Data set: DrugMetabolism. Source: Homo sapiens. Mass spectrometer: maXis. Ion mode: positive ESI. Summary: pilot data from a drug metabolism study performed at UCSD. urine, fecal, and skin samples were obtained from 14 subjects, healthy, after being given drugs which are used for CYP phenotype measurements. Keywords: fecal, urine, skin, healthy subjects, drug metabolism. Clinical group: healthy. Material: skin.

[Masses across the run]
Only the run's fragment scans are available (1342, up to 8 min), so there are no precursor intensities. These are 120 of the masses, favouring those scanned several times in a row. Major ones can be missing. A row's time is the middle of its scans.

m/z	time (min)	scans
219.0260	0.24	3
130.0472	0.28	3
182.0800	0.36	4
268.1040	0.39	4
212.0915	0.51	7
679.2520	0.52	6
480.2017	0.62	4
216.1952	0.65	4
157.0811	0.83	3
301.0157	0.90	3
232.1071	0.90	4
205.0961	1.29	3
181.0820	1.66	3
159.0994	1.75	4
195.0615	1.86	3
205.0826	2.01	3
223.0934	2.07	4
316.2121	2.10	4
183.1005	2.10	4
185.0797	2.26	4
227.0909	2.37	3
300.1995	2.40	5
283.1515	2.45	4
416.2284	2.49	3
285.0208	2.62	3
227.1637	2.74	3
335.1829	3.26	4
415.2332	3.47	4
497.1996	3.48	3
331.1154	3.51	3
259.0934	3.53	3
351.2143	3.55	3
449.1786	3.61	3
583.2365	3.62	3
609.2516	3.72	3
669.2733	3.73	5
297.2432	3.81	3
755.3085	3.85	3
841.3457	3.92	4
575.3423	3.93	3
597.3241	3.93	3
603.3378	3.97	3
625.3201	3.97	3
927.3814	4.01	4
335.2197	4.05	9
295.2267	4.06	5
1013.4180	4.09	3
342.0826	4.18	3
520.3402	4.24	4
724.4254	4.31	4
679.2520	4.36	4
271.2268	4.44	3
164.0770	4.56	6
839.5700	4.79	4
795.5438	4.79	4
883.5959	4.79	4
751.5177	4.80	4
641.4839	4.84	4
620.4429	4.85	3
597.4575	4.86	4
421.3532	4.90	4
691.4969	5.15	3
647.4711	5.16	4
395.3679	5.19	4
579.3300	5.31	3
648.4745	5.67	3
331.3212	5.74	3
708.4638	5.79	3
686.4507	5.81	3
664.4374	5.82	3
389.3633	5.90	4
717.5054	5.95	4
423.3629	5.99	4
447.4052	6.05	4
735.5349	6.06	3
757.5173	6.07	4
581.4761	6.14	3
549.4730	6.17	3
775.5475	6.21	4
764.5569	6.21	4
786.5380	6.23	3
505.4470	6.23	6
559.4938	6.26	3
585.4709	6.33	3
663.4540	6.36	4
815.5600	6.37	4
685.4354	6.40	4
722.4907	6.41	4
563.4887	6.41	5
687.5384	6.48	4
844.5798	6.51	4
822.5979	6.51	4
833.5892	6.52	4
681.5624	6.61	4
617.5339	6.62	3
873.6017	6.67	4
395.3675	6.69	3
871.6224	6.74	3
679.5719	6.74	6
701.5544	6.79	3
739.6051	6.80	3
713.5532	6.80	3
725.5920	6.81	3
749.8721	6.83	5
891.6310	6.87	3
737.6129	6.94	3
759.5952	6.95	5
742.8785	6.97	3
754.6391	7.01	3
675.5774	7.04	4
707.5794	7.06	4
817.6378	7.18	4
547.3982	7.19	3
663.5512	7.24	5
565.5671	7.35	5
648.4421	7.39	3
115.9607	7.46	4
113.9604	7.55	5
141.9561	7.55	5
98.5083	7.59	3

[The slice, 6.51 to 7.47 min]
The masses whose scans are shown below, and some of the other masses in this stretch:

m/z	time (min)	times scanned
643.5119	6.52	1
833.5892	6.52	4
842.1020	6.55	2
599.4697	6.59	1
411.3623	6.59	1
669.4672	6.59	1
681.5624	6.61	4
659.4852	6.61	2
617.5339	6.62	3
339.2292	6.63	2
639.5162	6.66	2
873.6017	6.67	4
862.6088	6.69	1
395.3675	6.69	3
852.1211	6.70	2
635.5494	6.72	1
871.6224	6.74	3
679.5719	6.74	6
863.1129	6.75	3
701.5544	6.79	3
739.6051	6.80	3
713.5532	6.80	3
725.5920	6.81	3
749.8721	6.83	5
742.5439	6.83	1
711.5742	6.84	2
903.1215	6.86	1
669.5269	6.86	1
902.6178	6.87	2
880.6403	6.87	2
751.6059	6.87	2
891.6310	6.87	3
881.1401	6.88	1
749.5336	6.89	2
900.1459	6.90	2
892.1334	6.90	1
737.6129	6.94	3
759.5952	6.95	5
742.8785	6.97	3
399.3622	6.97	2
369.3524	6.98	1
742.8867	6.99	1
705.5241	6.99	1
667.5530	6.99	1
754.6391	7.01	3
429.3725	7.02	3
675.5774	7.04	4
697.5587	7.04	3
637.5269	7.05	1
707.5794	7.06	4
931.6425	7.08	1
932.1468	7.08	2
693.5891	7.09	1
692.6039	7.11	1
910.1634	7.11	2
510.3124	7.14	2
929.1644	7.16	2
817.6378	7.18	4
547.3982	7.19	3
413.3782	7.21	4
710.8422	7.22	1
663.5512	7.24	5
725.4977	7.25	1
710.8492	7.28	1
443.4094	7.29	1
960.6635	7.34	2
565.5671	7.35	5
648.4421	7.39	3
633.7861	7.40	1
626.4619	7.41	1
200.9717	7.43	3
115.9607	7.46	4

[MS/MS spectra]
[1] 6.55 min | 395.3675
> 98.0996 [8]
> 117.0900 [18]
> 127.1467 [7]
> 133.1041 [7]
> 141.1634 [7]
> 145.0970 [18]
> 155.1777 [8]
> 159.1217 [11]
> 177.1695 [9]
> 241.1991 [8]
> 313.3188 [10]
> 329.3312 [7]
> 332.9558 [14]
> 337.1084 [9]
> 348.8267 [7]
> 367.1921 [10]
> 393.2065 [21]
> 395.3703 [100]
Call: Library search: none. No confident formula. Low-mass fragments fit 155.1777 C11H23+, 141.1634 C10H21+, 127.1467 C9H19+.

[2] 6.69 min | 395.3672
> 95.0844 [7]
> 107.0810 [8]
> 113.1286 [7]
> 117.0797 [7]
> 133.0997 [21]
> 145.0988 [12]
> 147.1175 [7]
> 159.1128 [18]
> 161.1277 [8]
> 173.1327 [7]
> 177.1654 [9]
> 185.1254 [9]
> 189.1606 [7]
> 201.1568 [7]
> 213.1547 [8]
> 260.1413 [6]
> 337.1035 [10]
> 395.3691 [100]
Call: Best ion formula, uncertain: C29H47+. This scan alone may not settle the call.

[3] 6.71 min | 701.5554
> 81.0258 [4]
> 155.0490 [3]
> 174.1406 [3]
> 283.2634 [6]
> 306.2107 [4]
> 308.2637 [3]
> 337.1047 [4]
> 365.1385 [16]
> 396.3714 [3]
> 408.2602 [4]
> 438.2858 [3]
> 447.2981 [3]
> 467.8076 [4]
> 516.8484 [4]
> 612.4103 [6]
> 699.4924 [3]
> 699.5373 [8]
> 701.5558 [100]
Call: Best ion formula, uncertain: C38H78NaO9+. Another ion of the same compound would help confirm this.

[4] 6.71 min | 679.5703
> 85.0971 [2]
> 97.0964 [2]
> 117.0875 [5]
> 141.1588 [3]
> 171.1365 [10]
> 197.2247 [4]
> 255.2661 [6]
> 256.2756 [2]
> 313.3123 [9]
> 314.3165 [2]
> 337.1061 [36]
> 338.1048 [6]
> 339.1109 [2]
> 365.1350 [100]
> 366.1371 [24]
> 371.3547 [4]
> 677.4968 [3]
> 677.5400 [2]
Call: Best ion formula, uncertain: C38H79O9+.

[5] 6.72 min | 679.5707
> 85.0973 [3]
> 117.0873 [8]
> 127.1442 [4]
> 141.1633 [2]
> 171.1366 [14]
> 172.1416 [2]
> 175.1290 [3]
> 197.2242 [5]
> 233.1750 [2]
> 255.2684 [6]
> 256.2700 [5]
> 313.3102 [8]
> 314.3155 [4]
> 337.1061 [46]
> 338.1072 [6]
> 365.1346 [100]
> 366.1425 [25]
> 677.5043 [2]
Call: Best ion formula, uncertain: C38H79O9+.

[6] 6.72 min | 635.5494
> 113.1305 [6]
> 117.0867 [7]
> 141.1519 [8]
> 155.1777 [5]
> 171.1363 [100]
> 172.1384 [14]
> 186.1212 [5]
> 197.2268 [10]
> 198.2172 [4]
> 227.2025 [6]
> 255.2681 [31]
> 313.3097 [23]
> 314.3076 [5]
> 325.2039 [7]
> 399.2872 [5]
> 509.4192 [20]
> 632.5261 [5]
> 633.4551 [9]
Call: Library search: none. No confident formula. Low-mass fragments fit 155.1777 C11H23+, 113.1305 C8H17+.

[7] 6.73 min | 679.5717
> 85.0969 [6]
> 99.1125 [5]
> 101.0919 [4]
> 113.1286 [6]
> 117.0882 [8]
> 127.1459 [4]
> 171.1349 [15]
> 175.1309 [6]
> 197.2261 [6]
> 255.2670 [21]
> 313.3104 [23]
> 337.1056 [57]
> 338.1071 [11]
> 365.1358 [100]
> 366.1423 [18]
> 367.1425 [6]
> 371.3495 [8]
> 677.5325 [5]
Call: Best ion formula, uncertain: C38H79O9+.

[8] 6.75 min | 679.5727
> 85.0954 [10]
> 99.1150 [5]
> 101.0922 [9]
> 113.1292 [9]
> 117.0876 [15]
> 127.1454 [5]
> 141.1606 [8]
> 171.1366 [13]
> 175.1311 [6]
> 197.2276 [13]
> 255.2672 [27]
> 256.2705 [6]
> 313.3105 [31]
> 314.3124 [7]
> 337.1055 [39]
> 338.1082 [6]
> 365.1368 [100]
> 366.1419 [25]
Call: Best ion formula, uncertain: C38H79O9+.

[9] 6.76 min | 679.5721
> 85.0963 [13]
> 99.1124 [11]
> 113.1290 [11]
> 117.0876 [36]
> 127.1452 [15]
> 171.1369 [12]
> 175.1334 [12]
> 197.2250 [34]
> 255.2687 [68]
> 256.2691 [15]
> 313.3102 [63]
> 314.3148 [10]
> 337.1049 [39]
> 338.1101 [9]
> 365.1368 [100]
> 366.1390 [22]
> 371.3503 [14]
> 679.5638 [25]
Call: Best ion formula, uncertain: C38H79O9+.

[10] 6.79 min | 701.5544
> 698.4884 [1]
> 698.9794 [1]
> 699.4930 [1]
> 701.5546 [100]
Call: Best ion formula, uncertain: C38H78NaO9+. Another ion of the same compound would help confirm this.

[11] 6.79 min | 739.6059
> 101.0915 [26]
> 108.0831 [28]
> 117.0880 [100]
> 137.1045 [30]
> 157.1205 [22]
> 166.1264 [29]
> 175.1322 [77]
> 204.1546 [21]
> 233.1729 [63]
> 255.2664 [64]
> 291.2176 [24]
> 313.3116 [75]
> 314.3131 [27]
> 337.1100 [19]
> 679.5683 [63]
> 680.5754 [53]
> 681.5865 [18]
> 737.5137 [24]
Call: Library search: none. No confident formula.

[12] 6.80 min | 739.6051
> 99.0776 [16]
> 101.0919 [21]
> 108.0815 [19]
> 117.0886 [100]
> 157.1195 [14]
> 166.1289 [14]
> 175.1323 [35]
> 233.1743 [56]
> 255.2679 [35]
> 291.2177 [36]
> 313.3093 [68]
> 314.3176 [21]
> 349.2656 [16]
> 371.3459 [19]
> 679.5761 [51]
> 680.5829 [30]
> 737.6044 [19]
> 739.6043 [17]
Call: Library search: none. No confident formula. Precursor loses C2H4O2 to 679.5761. Low-mass fragments fit 108.0815 C7H10N+.

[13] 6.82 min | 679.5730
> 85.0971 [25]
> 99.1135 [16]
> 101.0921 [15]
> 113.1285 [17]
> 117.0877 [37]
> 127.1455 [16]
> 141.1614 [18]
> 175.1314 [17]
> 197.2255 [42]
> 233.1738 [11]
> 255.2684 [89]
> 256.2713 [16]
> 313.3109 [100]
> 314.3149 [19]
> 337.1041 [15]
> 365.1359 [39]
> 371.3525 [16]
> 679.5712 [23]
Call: Ion C38H79O9+, likely [M+H]+ of C38H78O9; structure open.
Chance of each structure for C38H78O9 [M+H]+:
CCCCCCCCCCCCCCOCC(C)OCC(C)OCC(C)OCC(C)OCC(C)OCC(C)OCC(C)OCC(C)O (in silico), p=13%
not listed, p=87%
Annotated peaks:
679.5712 = C38H79O9+ (precursor)
371.3525 = C23H47O3+
313.3109 = C20H41O2+
255.2684 = C17H35O+
233.1738 = C12H25O4+
197.2255 = C14H29+
175.1314 = C9H19O3+

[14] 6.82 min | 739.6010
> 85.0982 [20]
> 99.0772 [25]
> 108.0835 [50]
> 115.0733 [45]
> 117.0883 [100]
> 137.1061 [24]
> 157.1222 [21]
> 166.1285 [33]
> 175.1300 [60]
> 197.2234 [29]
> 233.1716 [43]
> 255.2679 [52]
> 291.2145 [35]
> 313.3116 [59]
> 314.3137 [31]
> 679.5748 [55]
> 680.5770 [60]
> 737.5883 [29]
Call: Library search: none. No confident formula. Precursor loses C2H4O2 to 679.5748.

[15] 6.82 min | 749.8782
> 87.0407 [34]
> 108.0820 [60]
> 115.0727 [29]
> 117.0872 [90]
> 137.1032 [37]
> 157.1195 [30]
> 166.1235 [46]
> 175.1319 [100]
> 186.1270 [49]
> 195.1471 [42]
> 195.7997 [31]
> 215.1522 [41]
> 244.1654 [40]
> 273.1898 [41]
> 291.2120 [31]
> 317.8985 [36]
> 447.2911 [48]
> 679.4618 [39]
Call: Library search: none. No confident formula. Low-mass fragments fit 166.1235 C10H16NO+, 108.0820 C7H10N+.

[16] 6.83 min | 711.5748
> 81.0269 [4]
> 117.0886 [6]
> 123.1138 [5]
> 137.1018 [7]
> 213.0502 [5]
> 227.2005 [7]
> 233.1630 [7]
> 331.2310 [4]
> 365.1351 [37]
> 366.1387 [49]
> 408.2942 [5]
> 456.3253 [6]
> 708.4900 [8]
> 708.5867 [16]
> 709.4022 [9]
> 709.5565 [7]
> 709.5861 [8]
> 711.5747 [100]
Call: Best ion formula, uncertain: C42H79O8+. Another ion of the same compound would help confirm this.

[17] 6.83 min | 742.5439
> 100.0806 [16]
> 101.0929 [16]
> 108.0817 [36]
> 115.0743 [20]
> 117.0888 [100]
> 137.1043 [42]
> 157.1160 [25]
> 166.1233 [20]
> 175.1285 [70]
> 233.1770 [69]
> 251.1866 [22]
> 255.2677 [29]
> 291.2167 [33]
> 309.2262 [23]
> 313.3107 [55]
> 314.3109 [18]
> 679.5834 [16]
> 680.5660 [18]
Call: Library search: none. No confident formula. Low-mass fragments fit 166.1233 C10H16NO+, 108.0817 C7H10N+.

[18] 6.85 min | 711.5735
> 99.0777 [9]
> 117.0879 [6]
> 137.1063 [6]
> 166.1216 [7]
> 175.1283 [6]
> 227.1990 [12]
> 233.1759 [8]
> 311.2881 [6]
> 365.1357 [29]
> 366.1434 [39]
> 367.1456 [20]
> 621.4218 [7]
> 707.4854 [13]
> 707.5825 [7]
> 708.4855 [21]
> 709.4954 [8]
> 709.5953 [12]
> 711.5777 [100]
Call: Best ion formula, uncertain: C42H79O8+. Another ion of the same compound would help confirm this.

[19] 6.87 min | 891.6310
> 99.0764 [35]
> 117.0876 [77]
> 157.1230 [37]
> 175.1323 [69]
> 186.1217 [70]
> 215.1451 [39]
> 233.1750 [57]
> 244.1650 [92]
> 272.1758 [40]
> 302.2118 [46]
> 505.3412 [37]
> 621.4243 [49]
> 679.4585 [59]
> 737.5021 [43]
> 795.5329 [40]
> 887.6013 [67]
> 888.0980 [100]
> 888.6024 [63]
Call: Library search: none. No confident formula. Low-mass fragments fit 157.1230 C9H17O2+.

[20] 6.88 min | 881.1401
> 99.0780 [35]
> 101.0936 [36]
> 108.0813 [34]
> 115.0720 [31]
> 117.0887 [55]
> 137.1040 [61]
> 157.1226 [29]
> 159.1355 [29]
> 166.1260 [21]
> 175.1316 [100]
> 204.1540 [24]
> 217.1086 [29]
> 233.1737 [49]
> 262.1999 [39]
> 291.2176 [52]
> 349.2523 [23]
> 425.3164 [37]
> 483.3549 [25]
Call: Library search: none. No confident formula. Low-mass fragments fit 108.0813 C7H10N+.

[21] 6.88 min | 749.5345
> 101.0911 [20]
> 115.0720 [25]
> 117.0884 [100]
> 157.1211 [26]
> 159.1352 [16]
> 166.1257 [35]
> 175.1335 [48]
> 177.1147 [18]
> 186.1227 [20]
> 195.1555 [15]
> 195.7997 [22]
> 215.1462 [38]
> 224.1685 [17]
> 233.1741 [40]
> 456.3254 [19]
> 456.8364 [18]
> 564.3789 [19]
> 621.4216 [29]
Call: Best ion formula, uncertain: C42H78KO8+. Another ion of the same compound would help confirm this. Much of the strong signal is not assigned to this ion.

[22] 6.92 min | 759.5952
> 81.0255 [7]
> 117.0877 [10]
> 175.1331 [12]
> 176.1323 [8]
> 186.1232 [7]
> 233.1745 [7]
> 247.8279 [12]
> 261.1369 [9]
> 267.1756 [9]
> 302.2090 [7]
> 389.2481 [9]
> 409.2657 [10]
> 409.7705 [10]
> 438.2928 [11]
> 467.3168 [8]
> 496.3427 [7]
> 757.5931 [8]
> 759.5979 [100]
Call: Best ion formula, uncertain: C41H84NaO10+. Another ion of the same compound would help confirm this.

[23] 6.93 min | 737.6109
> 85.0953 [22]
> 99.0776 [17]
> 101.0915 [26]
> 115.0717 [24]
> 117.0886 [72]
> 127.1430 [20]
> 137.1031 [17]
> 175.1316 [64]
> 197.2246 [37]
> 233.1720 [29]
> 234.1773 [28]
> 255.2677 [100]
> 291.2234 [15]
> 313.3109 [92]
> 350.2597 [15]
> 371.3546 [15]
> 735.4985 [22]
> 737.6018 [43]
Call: Ion C41H85O10+, likely [M+H]+ of C41H84O10; structure open.
Chance of each structure for C41H84O10 [M+H]+:
CCCCCCCCCCCCCCOCC(C)OCC(C)OCC(C)OCC(C)OCC(C)OCC(C)OCC(C)OCC(C)OCC(C)O (in silico), p=13%
not listed, p=87%
Annotated peaks:
737.6018 = C41H85O10+ (precursor)
313.3109 = C20H41O2+
255.2677 = C17H35O+
233.1720 = C12H25O4+
197.2246 = C14H29+
175.1316 = C9H19O3+

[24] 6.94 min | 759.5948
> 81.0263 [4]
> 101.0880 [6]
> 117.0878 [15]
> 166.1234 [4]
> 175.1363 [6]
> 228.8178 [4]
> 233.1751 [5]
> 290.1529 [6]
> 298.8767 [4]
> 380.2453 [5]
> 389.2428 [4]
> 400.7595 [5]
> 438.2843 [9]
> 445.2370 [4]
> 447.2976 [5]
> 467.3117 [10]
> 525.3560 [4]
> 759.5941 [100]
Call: Elutes with scan 23, and together they fit one molecule, C41H84O10, as [M+H]+ there and [M+Na]+ here. That would make the ion C41H84NaO10+.

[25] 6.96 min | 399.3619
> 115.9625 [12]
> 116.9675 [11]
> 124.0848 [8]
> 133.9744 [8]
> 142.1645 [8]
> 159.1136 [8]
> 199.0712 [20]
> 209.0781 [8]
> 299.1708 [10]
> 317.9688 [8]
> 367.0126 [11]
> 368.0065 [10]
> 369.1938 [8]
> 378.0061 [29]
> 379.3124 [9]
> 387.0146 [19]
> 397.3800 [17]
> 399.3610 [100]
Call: Best ion formula, uncertain: C28H47O+. This scan alone may not settle the call.

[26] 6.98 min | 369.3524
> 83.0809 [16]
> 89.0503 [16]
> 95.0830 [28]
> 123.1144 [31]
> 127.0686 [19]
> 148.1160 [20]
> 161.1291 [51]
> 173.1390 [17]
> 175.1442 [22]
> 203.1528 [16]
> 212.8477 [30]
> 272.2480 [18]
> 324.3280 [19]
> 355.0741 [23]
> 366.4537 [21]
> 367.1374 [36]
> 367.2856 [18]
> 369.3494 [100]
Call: Ion formula C27H45+; adduct and structure open. This scan alone may not settle the call.

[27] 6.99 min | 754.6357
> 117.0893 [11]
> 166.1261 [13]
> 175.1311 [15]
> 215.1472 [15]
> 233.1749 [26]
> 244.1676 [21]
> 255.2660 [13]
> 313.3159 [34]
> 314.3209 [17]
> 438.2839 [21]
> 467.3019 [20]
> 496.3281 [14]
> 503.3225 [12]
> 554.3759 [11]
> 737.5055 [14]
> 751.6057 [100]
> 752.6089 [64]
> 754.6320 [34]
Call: Appears at about the same time as scan 23, and together they fit one molecule, C41H84O10, as [M+H]+ there and [M+NH4]+ here. That would make the ion C41H88NO10+.

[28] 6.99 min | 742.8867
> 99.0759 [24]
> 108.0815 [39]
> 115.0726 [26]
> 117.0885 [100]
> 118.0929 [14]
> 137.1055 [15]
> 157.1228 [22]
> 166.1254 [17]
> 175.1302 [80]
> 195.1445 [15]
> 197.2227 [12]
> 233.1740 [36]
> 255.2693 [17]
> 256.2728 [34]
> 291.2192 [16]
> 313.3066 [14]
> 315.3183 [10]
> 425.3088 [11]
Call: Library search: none. No confident formula. Low-mass fragments fit 108.0815 C7H10N+.

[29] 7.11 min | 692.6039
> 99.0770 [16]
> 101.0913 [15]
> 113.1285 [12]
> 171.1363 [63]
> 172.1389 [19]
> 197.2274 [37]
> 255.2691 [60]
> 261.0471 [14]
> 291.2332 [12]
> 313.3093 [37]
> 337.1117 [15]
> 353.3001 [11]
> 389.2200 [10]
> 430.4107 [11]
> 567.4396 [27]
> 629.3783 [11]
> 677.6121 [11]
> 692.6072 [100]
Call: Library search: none. Ranked ion formulas (unconfirmed): C39H82NO8+ 0.26.

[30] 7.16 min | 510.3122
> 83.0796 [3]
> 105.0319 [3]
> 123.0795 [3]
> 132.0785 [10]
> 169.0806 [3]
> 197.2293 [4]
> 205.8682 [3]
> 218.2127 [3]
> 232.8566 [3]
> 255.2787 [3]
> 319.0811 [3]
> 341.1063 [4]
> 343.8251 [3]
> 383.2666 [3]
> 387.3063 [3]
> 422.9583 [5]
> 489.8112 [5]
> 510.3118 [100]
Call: Best ion formula, uncertain: C33H40N3O2+. This scan alone may not settle the call.

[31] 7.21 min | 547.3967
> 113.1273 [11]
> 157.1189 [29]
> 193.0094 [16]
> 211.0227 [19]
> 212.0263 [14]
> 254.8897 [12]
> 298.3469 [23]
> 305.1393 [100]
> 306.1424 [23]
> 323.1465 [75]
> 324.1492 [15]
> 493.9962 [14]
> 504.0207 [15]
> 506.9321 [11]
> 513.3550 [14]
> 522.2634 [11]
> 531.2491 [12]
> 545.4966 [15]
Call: Best ion formula, uncertain: C33H55O6+. Much of the strong signal is not assigned to this ion.

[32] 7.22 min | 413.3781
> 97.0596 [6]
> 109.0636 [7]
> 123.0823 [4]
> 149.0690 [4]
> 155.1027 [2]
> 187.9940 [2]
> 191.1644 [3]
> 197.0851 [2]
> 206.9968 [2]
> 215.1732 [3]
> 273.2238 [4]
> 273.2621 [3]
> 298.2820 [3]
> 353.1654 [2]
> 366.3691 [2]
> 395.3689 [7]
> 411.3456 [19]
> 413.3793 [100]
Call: Best ion formula, uncertain: C29H49O+.

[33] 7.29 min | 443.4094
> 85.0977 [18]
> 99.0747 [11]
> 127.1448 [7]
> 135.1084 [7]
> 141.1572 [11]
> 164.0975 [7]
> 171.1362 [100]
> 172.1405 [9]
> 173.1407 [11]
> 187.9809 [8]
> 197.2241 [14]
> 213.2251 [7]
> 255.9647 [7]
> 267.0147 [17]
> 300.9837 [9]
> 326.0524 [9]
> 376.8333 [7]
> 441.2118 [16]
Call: Best ion formula, uncertain: C27H55O4+.
Annotated peaks:
197.2241 = C14H29+
171.1362 = C10H19O2+

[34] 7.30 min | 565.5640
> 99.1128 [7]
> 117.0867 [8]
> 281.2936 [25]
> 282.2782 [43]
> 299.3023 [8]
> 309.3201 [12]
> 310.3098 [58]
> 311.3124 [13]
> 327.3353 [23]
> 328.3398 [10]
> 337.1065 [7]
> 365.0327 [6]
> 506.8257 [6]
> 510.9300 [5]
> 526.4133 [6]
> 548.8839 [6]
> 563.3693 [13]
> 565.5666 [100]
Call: Best ion formula, uncertain: C36H73N2O2+.
Chance of each structure for C36H72N2O2 [M+H]+:
N-[2-(hexadecanoylamino)ethyl]octadecanamide, CCCCCCCCCCCCCCCCCC(=O)NCCNC(=O)CCCCCCCCCCCCCCC, p=20%
N-[4-(hexadecanoylamino)butyl]hexadecanamide, CCCCCCCCCCCCCCCC(=O)NCCCCNC(=O)CCCCCCCCCCCCCCC, p=15%
not listed, p=65%
Annotated peaks:
565.5666 = C36H73N2O2+ (precursor)
327.3353 = C20H43N2O+
310.3098 = C20H40NO+
299.3023 = C18H39N2O+
282.2782 = C18H36NO+
281.2936 = C18H37N2+

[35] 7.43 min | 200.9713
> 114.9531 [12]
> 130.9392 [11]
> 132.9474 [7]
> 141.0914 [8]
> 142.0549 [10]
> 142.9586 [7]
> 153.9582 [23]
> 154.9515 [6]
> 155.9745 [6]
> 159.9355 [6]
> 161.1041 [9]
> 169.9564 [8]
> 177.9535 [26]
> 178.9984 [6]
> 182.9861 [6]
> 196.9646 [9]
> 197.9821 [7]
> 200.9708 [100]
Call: Likely inorganic or metal-containing ion. This scan alone may not settle the call.

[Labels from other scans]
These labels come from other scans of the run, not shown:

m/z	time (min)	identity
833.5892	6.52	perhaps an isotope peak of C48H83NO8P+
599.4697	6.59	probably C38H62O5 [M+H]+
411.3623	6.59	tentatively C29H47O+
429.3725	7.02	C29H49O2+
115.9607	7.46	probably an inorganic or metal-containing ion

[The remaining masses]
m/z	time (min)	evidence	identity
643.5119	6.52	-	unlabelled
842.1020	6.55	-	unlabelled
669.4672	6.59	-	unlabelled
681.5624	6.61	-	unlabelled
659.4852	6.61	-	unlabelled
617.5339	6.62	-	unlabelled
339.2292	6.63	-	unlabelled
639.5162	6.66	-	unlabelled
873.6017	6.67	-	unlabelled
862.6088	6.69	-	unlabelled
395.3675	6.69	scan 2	tentatively C29H47+
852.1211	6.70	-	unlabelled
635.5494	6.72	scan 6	unlabelled
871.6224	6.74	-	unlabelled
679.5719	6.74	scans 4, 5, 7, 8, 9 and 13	probably C38H78O9 [M+H]+
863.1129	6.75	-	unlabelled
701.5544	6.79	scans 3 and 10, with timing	probably [M+Na]+ of the molecule that gives 679.5719 (C38H78O9)
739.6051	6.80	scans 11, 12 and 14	unlabelled
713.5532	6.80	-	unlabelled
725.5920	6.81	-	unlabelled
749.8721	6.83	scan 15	unlabelled
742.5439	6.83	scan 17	unlabelled
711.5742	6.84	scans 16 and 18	tentatively C42H79O8+
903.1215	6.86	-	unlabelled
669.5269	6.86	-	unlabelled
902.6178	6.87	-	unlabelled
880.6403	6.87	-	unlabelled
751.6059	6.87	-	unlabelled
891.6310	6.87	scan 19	unlabelled
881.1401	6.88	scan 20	unlabelled
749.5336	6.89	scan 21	tentatively C42H78KO8+ (the spectrum may be mixed)
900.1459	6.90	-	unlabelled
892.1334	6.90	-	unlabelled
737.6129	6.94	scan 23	probably C41H84O10 [M+H]+
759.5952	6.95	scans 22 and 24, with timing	probably [M+Na]+ of the molecule that gives 737.6129 (C41H84O10)
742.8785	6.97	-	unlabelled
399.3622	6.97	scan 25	tentatively C28H47O+
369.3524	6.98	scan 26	probably C27H45+
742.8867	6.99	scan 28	unlabelled
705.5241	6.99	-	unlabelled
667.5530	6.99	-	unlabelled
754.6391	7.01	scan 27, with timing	probably [M+NH4]+ of the molecule that gives 737.6129 (C41H84O10)
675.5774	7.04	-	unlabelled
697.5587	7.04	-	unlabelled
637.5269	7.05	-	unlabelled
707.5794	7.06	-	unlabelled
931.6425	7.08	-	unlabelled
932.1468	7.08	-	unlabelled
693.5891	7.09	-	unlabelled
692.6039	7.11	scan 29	unlabelled
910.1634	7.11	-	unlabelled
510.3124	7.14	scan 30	tentatively C33H40N3O2+
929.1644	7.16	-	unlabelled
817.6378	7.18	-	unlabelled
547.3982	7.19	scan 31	tentatively C33H55O6+ (the spectrum may be mixed)
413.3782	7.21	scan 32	tentatively C29H49O+
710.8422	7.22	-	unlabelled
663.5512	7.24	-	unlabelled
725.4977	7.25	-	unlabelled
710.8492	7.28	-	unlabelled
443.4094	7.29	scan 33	tentatively C27H55O4+
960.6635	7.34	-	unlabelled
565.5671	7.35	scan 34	tentatively C36H73N2O2+
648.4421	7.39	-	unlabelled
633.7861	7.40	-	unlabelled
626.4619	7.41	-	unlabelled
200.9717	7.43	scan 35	probably an inorganic or metal-containing ion

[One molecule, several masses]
- At 6.74 min, 2 masses probably come from one molecule, C38H78O9: 679.5719 [M+H]+ and 701.5544 [M+Na]+.
- At 6.94 min, 3 masses probably come from one molecule, C41H84O10: 737.6129 [M+H]+, 759.5952 [M+Na]+ and 754.6391 [M+NH4]+.